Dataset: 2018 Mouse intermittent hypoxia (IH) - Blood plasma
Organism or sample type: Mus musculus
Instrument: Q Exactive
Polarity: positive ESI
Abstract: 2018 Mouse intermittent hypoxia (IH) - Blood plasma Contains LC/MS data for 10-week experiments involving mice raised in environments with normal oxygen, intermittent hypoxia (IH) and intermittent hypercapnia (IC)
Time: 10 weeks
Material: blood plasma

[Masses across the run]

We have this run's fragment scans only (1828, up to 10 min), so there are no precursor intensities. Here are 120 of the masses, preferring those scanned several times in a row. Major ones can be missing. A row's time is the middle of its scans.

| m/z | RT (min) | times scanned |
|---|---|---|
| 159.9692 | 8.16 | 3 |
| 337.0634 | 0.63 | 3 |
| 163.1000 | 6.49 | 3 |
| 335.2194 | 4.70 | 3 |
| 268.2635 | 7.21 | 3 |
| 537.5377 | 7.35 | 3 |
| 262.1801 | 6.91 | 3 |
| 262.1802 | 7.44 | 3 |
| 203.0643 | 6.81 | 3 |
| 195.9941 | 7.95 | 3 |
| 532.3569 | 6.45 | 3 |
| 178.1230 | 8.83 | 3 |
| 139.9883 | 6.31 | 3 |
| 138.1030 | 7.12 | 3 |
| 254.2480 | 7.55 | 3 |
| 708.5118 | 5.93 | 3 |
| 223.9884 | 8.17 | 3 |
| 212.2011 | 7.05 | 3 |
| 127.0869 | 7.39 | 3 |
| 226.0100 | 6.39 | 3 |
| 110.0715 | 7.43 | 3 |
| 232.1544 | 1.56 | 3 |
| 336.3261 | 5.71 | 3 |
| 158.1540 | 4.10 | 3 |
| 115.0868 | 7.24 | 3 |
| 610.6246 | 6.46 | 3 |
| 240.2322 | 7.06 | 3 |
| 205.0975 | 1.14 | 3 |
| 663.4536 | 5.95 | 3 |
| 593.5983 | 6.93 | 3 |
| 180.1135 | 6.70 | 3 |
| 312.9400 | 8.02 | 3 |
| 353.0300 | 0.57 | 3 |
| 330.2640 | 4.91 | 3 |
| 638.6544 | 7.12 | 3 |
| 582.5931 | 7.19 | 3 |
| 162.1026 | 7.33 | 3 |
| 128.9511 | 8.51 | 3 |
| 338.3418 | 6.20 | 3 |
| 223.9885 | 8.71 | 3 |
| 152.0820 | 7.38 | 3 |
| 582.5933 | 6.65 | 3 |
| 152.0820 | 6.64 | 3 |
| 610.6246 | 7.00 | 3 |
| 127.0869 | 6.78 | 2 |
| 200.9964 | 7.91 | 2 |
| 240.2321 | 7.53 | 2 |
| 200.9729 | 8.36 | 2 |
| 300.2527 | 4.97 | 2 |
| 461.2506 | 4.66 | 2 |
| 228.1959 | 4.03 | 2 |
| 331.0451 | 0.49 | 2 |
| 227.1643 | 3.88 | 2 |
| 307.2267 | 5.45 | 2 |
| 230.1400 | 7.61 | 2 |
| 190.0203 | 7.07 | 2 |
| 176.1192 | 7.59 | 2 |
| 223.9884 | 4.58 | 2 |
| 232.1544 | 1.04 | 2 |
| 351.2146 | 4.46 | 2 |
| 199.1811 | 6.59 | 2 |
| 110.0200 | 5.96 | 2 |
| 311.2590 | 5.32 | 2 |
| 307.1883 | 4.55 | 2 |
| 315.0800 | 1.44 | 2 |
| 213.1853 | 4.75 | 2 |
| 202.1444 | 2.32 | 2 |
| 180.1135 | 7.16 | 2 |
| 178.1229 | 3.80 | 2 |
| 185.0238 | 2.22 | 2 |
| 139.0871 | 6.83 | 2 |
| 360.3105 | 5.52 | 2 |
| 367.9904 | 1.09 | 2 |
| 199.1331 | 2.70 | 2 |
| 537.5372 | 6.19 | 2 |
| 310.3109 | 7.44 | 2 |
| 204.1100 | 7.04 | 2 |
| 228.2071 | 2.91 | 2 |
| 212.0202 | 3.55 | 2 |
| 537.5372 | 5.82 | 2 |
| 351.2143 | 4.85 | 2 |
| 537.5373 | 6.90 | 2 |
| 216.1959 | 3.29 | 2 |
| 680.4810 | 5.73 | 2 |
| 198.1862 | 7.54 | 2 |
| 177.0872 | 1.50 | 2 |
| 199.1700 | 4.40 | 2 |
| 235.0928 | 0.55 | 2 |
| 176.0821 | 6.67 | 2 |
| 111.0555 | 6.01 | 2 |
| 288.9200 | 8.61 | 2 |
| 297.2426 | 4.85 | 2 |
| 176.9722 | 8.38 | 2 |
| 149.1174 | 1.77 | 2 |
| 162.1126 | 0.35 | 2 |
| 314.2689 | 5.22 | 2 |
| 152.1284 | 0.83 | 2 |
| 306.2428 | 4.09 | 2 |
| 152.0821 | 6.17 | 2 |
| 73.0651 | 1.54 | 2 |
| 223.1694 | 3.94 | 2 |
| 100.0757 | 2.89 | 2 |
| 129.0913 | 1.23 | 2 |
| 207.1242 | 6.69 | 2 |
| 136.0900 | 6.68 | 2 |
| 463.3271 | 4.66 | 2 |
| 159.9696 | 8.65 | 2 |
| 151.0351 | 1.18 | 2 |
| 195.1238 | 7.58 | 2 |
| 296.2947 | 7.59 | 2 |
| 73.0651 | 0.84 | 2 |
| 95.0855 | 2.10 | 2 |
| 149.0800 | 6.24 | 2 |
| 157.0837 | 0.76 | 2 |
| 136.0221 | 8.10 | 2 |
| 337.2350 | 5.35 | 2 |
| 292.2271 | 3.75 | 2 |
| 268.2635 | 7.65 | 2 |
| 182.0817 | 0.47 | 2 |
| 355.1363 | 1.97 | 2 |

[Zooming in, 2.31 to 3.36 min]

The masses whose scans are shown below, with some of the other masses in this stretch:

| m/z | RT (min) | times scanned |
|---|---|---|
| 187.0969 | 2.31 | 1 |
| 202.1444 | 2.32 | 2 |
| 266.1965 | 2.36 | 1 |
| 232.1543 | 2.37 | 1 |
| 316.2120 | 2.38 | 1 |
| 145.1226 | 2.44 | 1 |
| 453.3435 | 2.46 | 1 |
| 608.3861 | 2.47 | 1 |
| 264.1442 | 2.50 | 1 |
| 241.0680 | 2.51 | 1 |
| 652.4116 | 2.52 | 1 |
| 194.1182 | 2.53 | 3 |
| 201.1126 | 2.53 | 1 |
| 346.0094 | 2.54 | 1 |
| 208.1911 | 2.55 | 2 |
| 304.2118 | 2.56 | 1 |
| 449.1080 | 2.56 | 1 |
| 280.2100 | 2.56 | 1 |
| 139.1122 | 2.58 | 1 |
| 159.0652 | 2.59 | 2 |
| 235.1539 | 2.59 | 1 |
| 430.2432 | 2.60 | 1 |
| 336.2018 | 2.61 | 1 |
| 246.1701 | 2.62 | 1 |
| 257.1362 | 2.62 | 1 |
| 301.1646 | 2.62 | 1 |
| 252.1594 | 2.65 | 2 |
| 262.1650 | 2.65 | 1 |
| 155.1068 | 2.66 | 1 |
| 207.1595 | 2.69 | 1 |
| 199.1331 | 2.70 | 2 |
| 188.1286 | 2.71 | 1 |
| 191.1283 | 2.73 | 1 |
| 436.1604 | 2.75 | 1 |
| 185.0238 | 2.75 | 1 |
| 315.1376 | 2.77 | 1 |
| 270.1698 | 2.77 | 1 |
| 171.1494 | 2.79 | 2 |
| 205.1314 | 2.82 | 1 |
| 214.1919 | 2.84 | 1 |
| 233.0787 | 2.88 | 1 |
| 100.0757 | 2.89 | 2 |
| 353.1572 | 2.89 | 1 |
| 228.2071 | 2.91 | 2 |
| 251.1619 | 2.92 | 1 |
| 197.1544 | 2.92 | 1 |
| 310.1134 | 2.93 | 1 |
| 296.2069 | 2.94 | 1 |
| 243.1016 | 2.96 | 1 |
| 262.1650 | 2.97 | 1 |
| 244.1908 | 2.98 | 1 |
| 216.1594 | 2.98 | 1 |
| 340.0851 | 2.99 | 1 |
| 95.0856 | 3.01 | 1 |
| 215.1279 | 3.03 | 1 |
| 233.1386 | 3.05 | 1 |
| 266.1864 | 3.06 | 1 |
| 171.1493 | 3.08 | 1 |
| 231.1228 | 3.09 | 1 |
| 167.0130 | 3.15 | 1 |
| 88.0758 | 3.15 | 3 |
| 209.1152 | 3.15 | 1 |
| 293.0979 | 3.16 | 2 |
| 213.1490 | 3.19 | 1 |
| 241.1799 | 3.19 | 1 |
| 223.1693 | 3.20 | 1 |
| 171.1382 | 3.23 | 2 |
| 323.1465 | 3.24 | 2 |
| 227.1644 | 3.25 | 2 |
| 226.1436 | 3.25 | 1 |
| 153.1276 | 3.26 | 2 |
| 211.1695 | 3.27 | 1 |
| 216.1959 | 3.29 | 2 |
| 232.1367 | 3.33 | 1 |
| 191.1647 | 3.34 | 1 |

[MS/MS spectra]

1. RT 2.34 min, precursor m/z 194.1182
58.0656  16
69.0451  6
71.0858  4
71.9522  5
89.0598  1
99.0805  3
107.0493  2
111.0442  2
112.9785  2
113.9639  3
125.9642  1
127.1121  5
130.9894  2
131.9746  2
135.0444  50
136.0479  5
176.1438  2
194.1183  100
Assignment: Likely formula C11H16NO2 ([M]+, ion C11H16NO2+). Confidence 0.82.
Assigned peaks: 58.0656: C3H8N+ (C8H8O2 lost); 71.0858: C5H11+ (C6H5NO2 lost); 99.0805: C6H11O+ (C5H5NO lost); 127.1121: C8H15O+ (C3HNO lost); 135.0444: C8H7O2+ (C3H9N lost); 194.1183: C11H16NO2+ precursor
Ranked candidates for C11H16NO2 [M]+: (4-carboxyphenyl)methyl-trimethylazanium, C[N+](C)(C)Cc1ccc(C(=O)O)cc1 52%; (3-carboxyphenyl)methyl-trimethylazanium, C[N+](C)(C)Cc1cccc(C(=O)O)c1 6%; other 42%

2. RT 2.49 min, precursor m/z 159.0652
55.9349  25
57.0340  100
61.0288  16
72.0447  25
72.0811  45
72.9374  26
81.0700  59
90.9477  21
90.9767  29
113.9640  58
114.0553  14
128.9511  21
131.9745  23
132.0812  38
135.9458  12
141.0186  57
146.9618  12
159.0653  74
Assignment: Likely formula C7H10O4 ([M+H]+, ion C7H11O4+). Much of the strong signal is not assigned to this ion.

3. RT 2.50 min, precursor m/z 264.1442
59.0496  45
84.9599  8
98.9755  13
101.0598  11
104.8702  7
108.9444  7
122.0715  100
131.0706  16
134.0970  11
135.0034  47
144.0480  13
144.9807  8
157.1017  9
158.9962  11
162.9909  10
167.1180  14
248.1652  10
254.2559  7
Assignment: Low-mass fragments fit 167.1180 C9H15N2O+, 131.0706 C6H11O3+, 122.0715 C6H8N3+, 101.0598 C5H9O2+, 59.0496 C3H7O+.

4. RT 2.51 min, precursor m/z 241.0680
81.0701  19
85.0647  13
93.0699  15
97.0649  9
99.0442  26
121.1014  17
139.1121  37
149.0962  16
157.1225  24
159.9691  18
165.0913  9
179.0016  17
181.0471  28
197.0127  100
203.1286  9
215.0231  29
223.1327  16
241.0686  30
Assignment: Ion formula probably C9H14NaO6+. This scan alone may not settle the call. Much of the strong signal is not assigned to this ion.

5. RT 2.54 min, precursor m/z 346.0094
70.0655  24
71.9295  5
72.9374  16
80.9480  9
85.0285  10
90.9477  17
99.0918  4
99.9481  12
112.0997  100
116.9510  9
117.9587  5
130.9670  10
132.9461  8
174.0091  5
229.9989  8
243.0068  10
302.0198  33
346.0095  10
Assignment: Reads as iron adduct ion (FeC10H14N2O8+). Confidence 0.67.

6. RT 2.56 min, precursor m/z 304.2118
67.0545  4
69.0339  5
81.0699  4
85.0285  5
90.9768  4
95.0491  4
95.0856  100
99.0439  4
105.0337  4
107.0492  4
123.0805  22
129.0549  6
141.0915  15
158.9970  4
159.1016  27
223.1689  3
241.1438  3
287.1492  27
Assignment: Ion formula probably C15H30NO5+. Confidence 0.51.
Assigned peaks: 69.0339: C4H5O+; 85.0285: C4H5O2+; 95.0491: C6H7O+; 95.0856: C7H11+; 107.0492: C7H7O+; 123.0805: C8H11O+; 129.0549: C6H9O3+ (C9H21NO2 lost); 141.0915: C8H13O2+ (C7H17NO3 lost); 159.1016: C8H15O3+ (C7H15NO2 lost)

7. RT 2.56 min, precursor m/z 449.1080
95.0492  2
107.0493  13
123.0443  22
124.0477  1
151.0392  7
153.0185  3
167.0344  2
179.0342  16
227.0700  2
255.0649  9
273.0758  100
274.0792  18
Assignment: Ion formula C21H21O11+; adduct and structure open. Confidence 0.99.
Assigned peaks: 107.0493: C7H7O+; 123.0443: C7H7O2+; 151.0392: C8H7O3+; 179.0342: C9H7O4+; 255.0649: C15H11O4+ (C6H10O7 lost); 273.0758: C15H13O5+ (C6H8O6 lost)

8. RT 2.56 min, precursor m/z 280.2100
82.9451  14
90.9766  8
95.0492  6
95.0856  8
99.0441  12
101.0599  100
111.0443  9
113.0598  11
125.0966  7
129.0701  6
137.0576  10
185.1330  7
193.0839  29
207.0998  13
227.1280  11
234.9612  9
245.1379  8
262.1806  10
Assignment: Low-mass fragments fit 95.0856 C7H11+.

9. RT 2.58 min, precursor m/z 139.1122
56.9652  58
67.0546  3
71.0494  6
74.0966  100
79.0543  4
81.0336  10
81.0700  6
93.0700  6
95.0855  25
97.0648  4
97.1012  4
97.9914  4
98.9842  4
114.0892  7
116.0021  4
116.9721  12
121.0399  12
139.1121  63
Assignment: Ion formula probably C9H15O+. Much of the strong signal is not assigned to this ion.

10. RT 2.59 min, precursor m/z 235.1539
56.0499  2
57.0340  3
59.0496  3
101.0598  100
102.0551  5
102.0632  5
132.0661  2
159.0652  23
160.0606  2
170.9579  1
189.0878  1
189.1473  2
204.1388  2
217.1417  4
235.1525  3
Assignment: Likely formula C11H22O5 ([M+H]+, ion C11H23O5+). Confidence 0.91.
Assigned peaks: 101.0598: C5H9O2+ (C6H14O3 lost); 235.1525: C11H23O5+ precursor

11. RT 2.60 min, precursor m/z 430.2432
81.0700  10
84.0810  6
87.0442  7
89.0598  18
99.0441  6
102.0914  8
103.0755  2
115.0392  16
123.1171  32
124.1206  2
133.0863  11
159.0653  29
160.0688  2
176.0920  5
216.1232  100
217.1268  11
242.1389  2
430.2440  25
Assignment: Likely COC(=O)CCC(=O)OCCN1C(C)(C)CC(OC(=O)CCC(=O)OC)CC1(C)C (C21H35NO8, [M+H]+). Confidence 0.77. Class: Carboxylic acids and derivatives.
Assigned peaks: 81.0700: C6H9+; 84.0810: C5H10N+ tetrahydropyridinium (piperidine type); 87.0442: C4H7O2+; 89.0598: C4H9O2+; 99.0441: C5H7O2+; 102.0914: C5H12NO+; 115.0392: C5H7O3+; 123.1171: C9H15+; 133.0863: C6H13O3+; 159.0653: C7H11O4+; 176.0920: C7H14NO4+; 216.1232: C10H18NO4+; 430.2440: C21H36NO8+ precursor
Ranked candidates for C21H35NO8 [M+H]+: COC(=O)CCC(=O)OCCN1C(C)(C)CC(OC(=O)CCC(=O)OC)CC1(C)C 77%; other 23%

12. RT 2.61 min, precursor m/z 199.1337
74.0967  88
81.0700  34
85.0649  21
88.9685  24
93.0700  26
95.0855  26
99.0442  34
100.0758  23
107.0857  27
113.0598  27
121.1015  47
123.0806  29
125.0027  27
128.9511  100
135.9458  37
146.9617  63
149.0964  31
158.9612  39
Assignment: Ion formula probably C11H19O3+. This ion alone may not settle the call. Much of the strong signal is not assigned to this ion.

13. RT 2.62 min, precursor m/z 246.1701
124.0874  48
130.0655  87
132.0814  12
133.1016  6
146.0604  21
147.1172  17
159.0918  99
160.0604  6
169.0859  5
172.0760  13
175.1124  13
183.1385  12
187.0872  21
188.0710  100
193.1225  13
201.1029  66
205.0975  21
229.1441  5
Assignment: Ion formula probably C12H24NO4+. Much of the strong signal is not assigned to this ion.

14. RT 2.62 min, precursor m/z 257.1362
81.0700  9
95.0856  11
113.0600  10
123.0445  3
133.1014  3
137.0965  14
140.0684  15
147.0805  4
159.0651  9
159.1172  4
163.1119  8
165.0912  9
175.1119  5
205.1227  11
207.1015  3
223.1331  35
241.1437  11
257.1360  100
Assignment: Elutes with scan 10, and together they fit one molecule, C11H22O5, as [M+H]+ there and [M+Na]+ here. The ion is then C11H22NaO5+.

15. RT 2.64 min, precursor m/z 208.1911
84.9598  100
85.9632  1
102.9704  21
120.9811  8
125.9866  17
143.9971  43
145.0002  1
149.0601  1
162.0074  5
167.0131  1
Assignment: Ion formula probably C10H26NO3+. The call may need more than this one scan. Much of the strong signal is not assigned to this ion.

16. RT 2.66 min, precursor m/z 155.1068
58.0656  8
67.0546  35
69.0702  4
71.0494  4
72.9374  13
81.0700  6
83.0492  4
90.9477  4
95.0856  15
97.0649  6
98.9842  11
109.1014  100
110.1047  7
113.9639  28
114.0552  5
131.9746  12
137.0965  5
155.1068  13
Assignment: Ion formula C9H15O2+; adduct and structure open. Confidence 1.00.
Assigned peaks: 67.0546: C5H7+ (C4H8O2 lost); 69.0702: C5H9+ (C4H6O2 lost); 71.0494: C4H7O+ (C5H8O lost); 81.0700: C6H9+ (C3H6O2 lost); 83.0492: C5H7O+ (C4H8O lost); 95.0856: C7H11+ (C2H4O2 lost); 97.0649: C6H9O+ (C3H6O lost); 109.1014: C8H13+ (CH2O2 lost); 137.0965: C9H13O+ (H2O lost); 155.1068: C9H15O2+ precursor

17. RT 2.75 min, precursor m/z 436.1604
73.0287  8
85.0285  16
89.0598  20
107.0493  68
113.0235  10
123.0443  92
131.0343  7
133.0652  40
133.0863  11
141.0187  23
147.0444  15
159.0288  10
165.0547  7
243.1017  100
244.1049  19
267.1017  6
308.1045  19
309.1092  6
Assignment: Likely formula C21H22O9 ([M+NH4]+, ion C21H26NO9+). Confidence 0.97. Class: Isoflavonoids.
Assigned peaks: 73.0287: C3H5O2+; 85.0285: C4H5O2+; 89.0598: C4H9O2+; 107.0493: C7H7O+; 113.0235: C5H5O3+; 123.0443: C7H7O2+; 131.0343: C5H7O4+; 133.0652: C9H9O+; 133.0863: C6H13O3+; 141.0187: C6H5O4+; 147.0444: C9H7O2+; 159.0288: C6H7O5+; 165.0547: C9H9O3+; 243.1017: C15H15O3+ (C6H11NO6 lost); 267.1017: C17H15O3+ (C4H11NO6 lost); 308.1045: C19H16O4+•
Ranked candidates for C21H22O9 [M+NH4]+: Equol 7-O-glucuronide, O=C(O)C1OC(Oc2ccc3c(c2)OCC(c2ccc(O)cc2)C3)C(O)C(O)C1O 27%; Equol 4'-O-glucuronide, O=C(O)C1OC(Oc2ccc(C3COc4cc(O)ccc4C3)cc2)C(O)C(O)C1O 9%; other 64%

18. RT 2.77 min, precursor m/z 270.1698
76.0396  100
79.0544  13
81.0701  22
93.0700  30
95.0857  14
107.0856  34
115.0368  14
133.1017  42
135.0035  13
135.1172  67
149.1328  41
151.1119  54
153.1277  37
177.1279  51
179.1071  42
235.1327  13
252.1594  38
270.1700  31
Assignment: Ion formula C14H24NO4+; adduct and structure open. Confidence 1.00.
Assigned peaks: 76.0396: C2H6NO2+ (C12H18O2 lost); 79.0544: C6H7+ (C8H17NO4 lost); 81.0701: C6H9+ (C8H15NO4 lost); 93.0700: C7H9+ (C7H15NO4 lost); 95.0857: C7H11+ (C7H13NO4 lost); 107.0856: C8H11+ (C6H13NO4 lost); 133.1017: C10H13+ (C4H11NO4 lost); 135.1172: C10H15+ (C4H9NO4 lost); 149.1328: C11H17+ (C3H7NO4 lost); 151.1119: C10H15O+ (C4H9NO3 lost); 153.1277: C10H17O+ (C4H7NO3 lost); 177.1279: C12H17O+ (C2H7NO3 lost); 179.1071: C11H15O2+ (C3H9NO2 lost); 235.1327: C14H19O3+ (H2O + NH3 lost); 252.1594: C14H22NO3+ (H2O lost); 270.1700: C14H24NO4+ precursor
Ranked candidates for C14H23NO4 [M+H]+: CCCCCC1C(=O)CCC1CC(=O)NCC(=O)O (in silico) 13%; other 87%

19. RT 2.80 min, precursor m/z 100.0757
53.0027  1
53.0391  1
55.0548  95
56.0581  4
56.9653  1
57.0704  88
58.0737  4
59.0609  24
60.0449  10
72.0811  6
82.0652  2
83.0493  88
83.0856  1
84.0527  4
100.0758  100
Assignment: Ion formula C5H10NO+; adduct and structure open. Confidence 1.00.
Assigned peaks: 55.0548: C4H7+ (CH3NO lost); 57.0704: C4H9+ (HNCO lost); 60.0449: C2H6NO+ (C3H4 lost); 72.0811: C4H10N+ (CO lost); 83.0493: C5H7O+ (NH3 lost); 100.0758: C5H10NO+ precursor

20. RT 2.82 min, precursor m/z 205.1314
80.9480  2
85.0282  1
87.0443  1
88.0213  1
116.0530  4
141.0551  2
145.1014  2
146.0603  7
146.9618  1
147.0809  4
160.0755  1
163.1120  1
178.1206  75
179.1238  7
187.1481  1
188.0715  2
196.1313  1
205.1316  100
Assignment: Ion formula C10H18N2NaO+; adduct and structure open. Confidence 0.94.
Assigned peaks: 178.1206: C9H17NNaO+ (HCN lost); 205.1316: C10H18N2NaO+ precursor

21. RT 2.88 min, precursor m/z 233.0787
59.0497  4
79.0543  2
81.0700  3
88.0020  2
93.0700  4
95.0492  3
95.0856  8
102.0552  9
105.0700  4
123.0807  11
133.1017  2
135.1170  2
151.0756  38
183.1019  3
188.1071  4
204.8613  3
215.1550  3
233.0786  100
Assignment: Likely formula C11H14O4 ([M+Na]+, ion C11H14NaO4+). Confidence 0.91.
Assigned peaks: 59.0497: C3H7O+ (C8H7NaO3 lost); 79.0543: C6H7+ (C5H7NaO4 lost); 81.0700: C6H9+ (C5H5NaO4 lost); 93.0700: C7H9+ (C4H5NaO4 lost); 95.0492: C6H7O+ (C5H7NaO3 lost); 95.0856: C7H11+ (C4H3NaO4 lost); 105.0700: C8H9+ (C3H5NaO4 lost); 123.0807: C8H11O+ (C3H3NaO3 lost); 151.0756: C9H11O2+ (C2H3NaO2 lost); 233.0786: C11H14NaO4+ precursor
Ranked candidates for C11H14O4 [M+Na]+: COc1ccc(CCC(=O)O)cc1OC 15%; other 85%

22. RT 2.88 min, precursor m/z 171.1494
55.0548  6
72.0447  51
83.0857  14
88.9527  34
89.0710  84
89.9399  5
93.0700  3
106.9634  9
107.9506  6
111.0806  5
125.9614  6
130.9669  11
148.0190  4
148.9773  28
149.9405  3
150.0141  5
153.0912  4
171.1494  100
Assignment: Ion formula C9H19N2O+; adduct and structure open. Confidence 0.96.
Assigned peaks: 55.0548: C4H7+ (C5H12N2O lost); 72.0447: C3H6NO+ (C6H13N lost); 83.0857: C6H11+ (C3H8N2O lost); 89.0710: C3H9N2O+ (C6H10 lost); 93.0700: C7H9+; 111.0806: C7H11O+ (C2H8N2 lost); 171.1494: C9H19N2O+ precursor
Ranked candidates for C9H18N2O [M+H]+: 3-Cyclohexyl-1,1-dimethylurea, CN(C)C(=O)NC1CCCCC1 38%; other 62%

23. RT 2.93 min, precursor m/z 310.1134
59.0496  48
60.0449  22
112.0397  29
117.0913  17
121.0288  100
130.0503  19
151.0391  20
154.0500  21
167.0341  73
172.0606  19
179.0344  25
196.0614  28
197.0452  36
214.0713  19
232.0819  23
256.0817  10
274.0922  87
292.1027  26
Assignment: Level 2: N-acetylneuraminate | C11H19NO9 | [M+H]+ | CC(O)=NC1C(O)CC(O)(C(=O)O)OC1C(O)C(O)CO Alternative with the same formula: Aceneuramic acid (CC(=O)NC(C(O)CC(=O)C(=O)O)C(O)C(O)C(O)CO).
Assigned peaks: 60.0449: C2H6NO+; 112.0397: C5H6NO2+ (C6H14O7 lost); 121.0288: C7H5O2+; 130.0503: C5H8NO3+ (C6H12O6 lost); 151.0391: C8H7O3+; 154.0500: C7H8NO3+; 167.0341: C8H7O4+; 172.0606: C7H10NO4+ (C4H10O5 lost); 179.0344: C9H7O4+; 196.0614: C9H10NO4+; 197.0452: C9H9O5+; 214.0713: C9H12NO5+; 232.0819: C9H14NO6+ (C2H6O3 lost); 256.0817: C11H14NO6+ (3 H2O lost); 274.0922: C11H16NO7+ (2 H2O lost); 292.1027: C11H18NO8+ (H2O lost)

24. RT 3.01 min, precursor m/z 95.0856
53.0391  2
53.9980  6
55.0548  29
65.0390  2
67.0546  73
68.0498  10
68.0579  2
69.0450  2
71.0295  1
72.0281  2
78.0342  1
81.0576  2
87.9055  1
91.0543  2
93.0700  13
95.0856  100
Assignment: Ion formula C7H11+; adduct and structure open. Possibly formed in the source. Confidence 1.00.
Assigned peaks: 55.0548: C4H7+ (C3H4 lost); 67.0546: C5H7+ (C2H4 lost); 95.0856: C7H11+ precursor

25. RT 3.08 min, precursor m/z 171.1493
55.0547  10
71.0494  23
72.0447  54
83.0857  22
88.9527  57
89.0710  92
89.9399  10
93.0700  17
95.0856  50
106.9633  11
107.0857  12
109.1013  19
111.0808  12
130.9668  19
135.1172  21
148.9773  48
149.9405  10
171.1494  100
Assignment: Ion formula C9H19N2O+; adduct and structure open. Confidence 0.96.
Assigned peaks: 55.0547: C4H7+ (C5H12N2O lost); 71.0494: C4H7O+ (C5H12N2 lost); 72.0447: C3H6NO+ (C6H13N lost); 83.0857: C6H11+ (C3H8N2O lost); 89.0710: C3H9N2O+ (C6H10 lost); 93.0700: C7H9+; 95.0856: C7H11+ (C2H8N2O lost); 107.0857: C8H11+; 109.1013: C8H13+ (CH6N2O lost); 111.0808: C7H11O+ (C2H8N2 lost); 171.1494: C9H19N2O+ precursor
Ranked candidates for C9H18N2O [M+H]+: 3-Cyclohexyl-1,1-dimethylurea, CN(C)C(=O)NC1CCCCC1 37%; other 63%

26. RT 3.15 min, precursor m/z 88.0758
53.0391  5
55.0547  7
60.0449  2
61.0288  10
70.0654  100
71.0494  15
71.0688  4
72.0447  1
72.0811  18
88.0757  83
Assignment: Ion formula C4H10NO+; adduct and structure open. Confidence 1.00.
Assigned peaks: 53.0391: C4H5+ (H2O + NH3 lost); 70.0654: C4H8N+ (H2O lost); 71.0494: C4H7O+ (NH3 lost); 88.0757: C4H10NO+ precursor

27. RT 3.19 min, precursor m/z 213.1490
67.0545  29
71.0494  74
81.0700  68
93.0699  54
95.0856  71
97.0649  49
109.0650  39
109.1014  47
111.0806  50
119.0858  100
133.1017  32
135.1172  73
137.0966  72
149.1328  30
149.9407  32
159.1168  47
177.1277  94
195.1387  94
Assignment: Ion formula C12H21O3+; adduct and structure open. Confidence 1.00.
Assigned peaks: 67.0545: C5H7+ (C7H14O3 lost); 71.0494: C4H7O+ (C8H14O2 lost); 81.0700: C6H9+ (C6H12O3 lost); 93.0699: C7H9+ (C5H12O3 lost); 95.0856: C7H11+ (C5H10O3 lost); 97.0649: C6H9O+ (C6H12O2 lost); 109.0650: C7H9O+ (C5H12O2 lost); 109.1014: C8H13+ (C4H8O3 lost); 111.0806: C7H11O+ (C5H10O2 lost); 119.0858: C9H11+; 133.1017: C10H13+; 135.1172: C10H15+ (C2H6O3 lost); 137.0966: C9H13O+ (C3H8O2 lost); 149.1328: C11H17+ (CH2O2 + H2O lost); 159.1168: C12H15+ (3 H2O lost); 177.1277: C12H17O+ (2 H2O lost); 195.1387: C12H19O2+ (H2O lost)

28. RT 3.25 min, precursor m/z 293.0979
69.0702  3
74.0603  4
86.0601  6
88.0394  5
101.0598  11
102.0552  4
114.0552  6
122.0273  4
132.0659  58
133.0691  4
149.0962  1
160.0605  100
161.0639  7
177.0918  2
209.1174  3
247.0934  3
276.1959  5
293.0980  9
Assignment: Level 2: EDTA | C10H16N2O8 | [M+H]+ | O=C(O)CN(CCN(CC(=O)O)CC(=O)O)CC(=O)O. Belongs to Carboxylic acids and derivatives.
Assigned peaks: 74.0603: C3H8NO+; 86.0601: C4H8NO+; 88.0394: C3H6NO2+; 102.0552: C4H8NO2+ (C6H9NO6 lost); 114.0552: C5H8NO2+ (C5H9NO6 lost); 132.0659: C5H10NO3+ (C5H7NO5 lost); 160.0605: C6H10NO4+ (C4H7NO4 lost); 247.0934: C9H15N2O6+ (CH2O2 lost); 293.0980: C10H17N2O8+ precursor

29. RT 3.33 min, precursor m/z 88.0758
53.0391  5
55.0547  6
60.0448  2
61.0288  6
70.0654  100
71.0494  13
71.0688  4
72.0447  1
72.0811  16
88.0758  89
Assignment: Ion formula C4H10NO+; adduct and structure open. Confidence 1.00.
Assigned peaks: 53.0391: C4H5+ (H2O + NH3 lost); 70.0654: C4H8N+ (H2O lost); 71.0494: C4H7O+ (NH3 lost); 88.0758: C4H10NO+ precursor

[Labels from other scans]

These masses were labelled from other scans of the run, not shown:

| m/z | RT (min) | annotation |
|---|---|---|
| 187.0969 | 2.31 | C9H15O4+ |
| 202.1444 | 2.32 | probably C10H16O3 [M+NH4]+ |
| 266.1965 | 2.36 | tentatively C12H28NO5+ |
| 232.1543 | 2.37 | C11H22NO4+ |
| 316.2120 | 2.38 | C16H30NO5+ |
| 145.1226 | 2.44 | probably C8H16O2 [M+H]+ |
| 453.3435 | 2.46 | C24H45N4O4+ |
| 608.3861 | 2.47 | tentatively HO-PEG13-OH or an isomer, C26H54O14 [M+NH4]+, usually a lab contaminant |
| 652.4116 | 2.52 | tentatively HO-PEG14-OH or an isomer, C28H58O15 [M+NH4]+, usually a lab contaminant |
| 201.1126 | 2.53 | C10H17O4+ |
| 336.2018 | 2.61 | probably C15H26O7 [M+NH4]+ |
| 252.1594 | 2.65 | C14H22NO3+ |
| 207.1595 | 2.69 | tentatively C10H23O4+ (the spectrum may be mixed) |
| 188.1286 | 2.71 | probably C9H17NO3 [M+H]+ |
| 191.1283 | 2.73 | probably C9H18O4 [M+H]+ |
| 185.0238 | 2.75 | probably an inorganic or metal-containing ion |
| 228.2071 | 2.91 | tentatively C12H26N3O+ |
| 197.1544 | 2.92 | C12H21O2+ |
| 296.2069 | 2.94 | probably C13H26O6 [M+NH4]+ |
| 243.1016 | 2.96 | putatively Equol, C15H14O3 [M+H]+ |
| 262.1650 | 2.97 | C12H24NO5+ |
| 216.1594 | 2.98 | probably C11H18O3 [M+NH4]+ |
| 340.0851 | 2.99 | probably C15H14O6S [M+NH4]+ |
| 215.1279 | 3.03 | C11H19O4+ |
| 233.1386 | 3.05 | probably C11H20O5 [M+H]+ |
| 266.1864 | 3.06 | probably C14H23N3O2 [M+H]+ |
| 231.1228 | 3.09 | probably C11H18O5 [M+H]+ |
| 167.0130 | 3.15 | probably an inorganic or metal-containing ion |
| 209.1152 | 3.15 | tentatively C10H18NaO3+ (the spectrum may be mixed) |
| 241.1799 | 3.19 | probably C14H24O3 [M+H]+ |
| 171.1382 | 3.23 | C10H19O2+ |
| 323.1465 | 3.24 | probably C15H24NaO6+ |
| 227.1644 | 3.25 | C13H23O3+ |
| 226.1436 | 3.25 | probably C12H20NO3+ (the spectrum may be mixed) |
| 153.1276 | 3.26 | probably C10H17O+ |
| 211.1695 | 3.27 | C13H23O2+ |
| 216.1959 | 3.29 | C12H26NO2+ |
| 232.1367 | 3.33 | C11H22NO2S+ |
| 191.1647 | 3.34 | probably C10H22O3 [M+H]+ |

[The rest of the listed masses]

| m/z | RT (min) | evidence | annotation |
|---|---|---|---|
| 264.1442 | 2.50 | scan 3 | not assigned |
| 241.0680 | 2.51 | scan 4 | tentatively C9H14NaO6+ (the spectrum may be mixed) |
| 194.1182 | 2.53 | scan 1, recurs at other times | probably C11H16NO2 [M]+ (perhaps background, or a peak's tail) |
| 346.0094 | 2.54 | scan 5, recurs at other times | probably an iron adduct ion (perhaps background, or a peak's tail) |
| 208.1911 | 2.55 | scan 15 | tentatively C10H26NO3+ (the spectrum may be mixed) |
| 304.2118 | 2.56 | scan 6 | tentatively C15H30NO5+ |
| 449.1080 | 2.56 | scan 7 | C21H21O11+ |
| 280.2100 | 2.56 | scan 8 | not assigned |
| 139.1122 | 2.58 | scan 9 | tentatively C9H15O+ (the spectrum may be mixed) |
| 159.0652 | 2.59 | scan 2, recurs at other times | probably C7H10O4 [M+H]+ (the spectrum may be mixed) (perhaps background, or a peak's tail) |
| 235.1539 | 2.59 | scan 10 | probably C11H22O5 [M+H]+ |
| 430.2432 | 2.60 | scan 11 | likely COC(=O)CCC(=O)OCCN1C(C)(C)CC(OC(=O)CCC(=O)OC)CC1(C)C, C21H35NO8 [M+H]+, usually a lab contaminant |
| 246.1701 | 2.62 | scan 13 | tentatively C12H24NO4+ (the spectrum may be mixed) |
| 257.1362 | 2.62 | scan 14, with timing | probably [M+Na]+ of the molecule that gives 235.1539 (C11H22O5) |
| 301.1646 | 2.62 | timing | probably [M+H-H2O]+ of the molecule that gives 336.2018 (C15H26O7) |
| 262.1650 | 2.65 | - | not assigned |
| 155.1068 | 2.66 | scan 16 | C9H15O2+ |
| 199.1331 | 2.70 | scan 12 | tentatively C11H19O3+ (the spectrum may be mixed) |
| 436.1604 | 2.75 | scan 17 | probably C21H22O9 [M+NH4]+ |
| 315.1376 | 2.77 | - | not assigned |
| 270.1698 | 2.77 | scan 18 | C14H24NO4+ |
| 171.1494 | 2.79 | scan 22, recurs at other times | C9H19N2O+ (perhaps background, or a peak's tail) |
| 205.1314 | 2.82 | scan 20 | C10H18N2NaO+ |
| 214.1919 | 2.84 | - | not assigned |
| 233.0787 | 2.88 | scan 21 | probably C11H14O4 [M+Na]+ |
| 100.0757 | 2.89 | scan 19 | C5H10NO+ |
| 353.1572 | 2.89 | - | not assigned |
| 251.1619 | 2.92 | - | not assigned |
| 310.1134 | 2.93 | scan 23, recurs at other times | putatively N-acetylneuraminate or an isomer, C11H19NO9 [M+H]+ (perhaps background, or a peak's tail) |
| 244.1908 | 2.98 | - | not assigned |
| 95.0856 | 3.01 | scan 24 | C7H11+ |
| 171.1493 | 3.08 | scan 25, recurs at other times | C9H19N2O+ (perhaps background, or a peak's tail) |
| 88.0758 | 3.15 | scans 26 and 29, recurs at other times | C4H10NO+ (perhaps background, or a peak's tail) |
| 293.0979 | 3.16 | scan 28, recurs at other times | putatively EDTA, C10H16N2O8 [M+H]+, usually a lab contaminant (perhaps background, or a peak's tail) |
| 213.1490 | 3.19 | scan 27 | C12H21O3+ |
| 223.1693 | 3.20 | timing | probably [M+H-H2O]+ of the molecule that gives 241.1799 (C14H24O3) |

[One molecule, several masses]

- At 2.59 min, 2 masses probably come from one molecule, C11H22O5: 235.1539 [M+H]+ and 257.1362 [M+Na]+.
- At 2.61 min, 2 masses probably come from one molecule, C15H26O7: 336.2018 [M+NH4]+ and 301.1646 [M+H-H2O]+.
- At 3.19 min, 2 masses probably come from one molecule, C14H24O3: 241.1799 [M+H]+ and 223.1693 [M+H-H2O]+.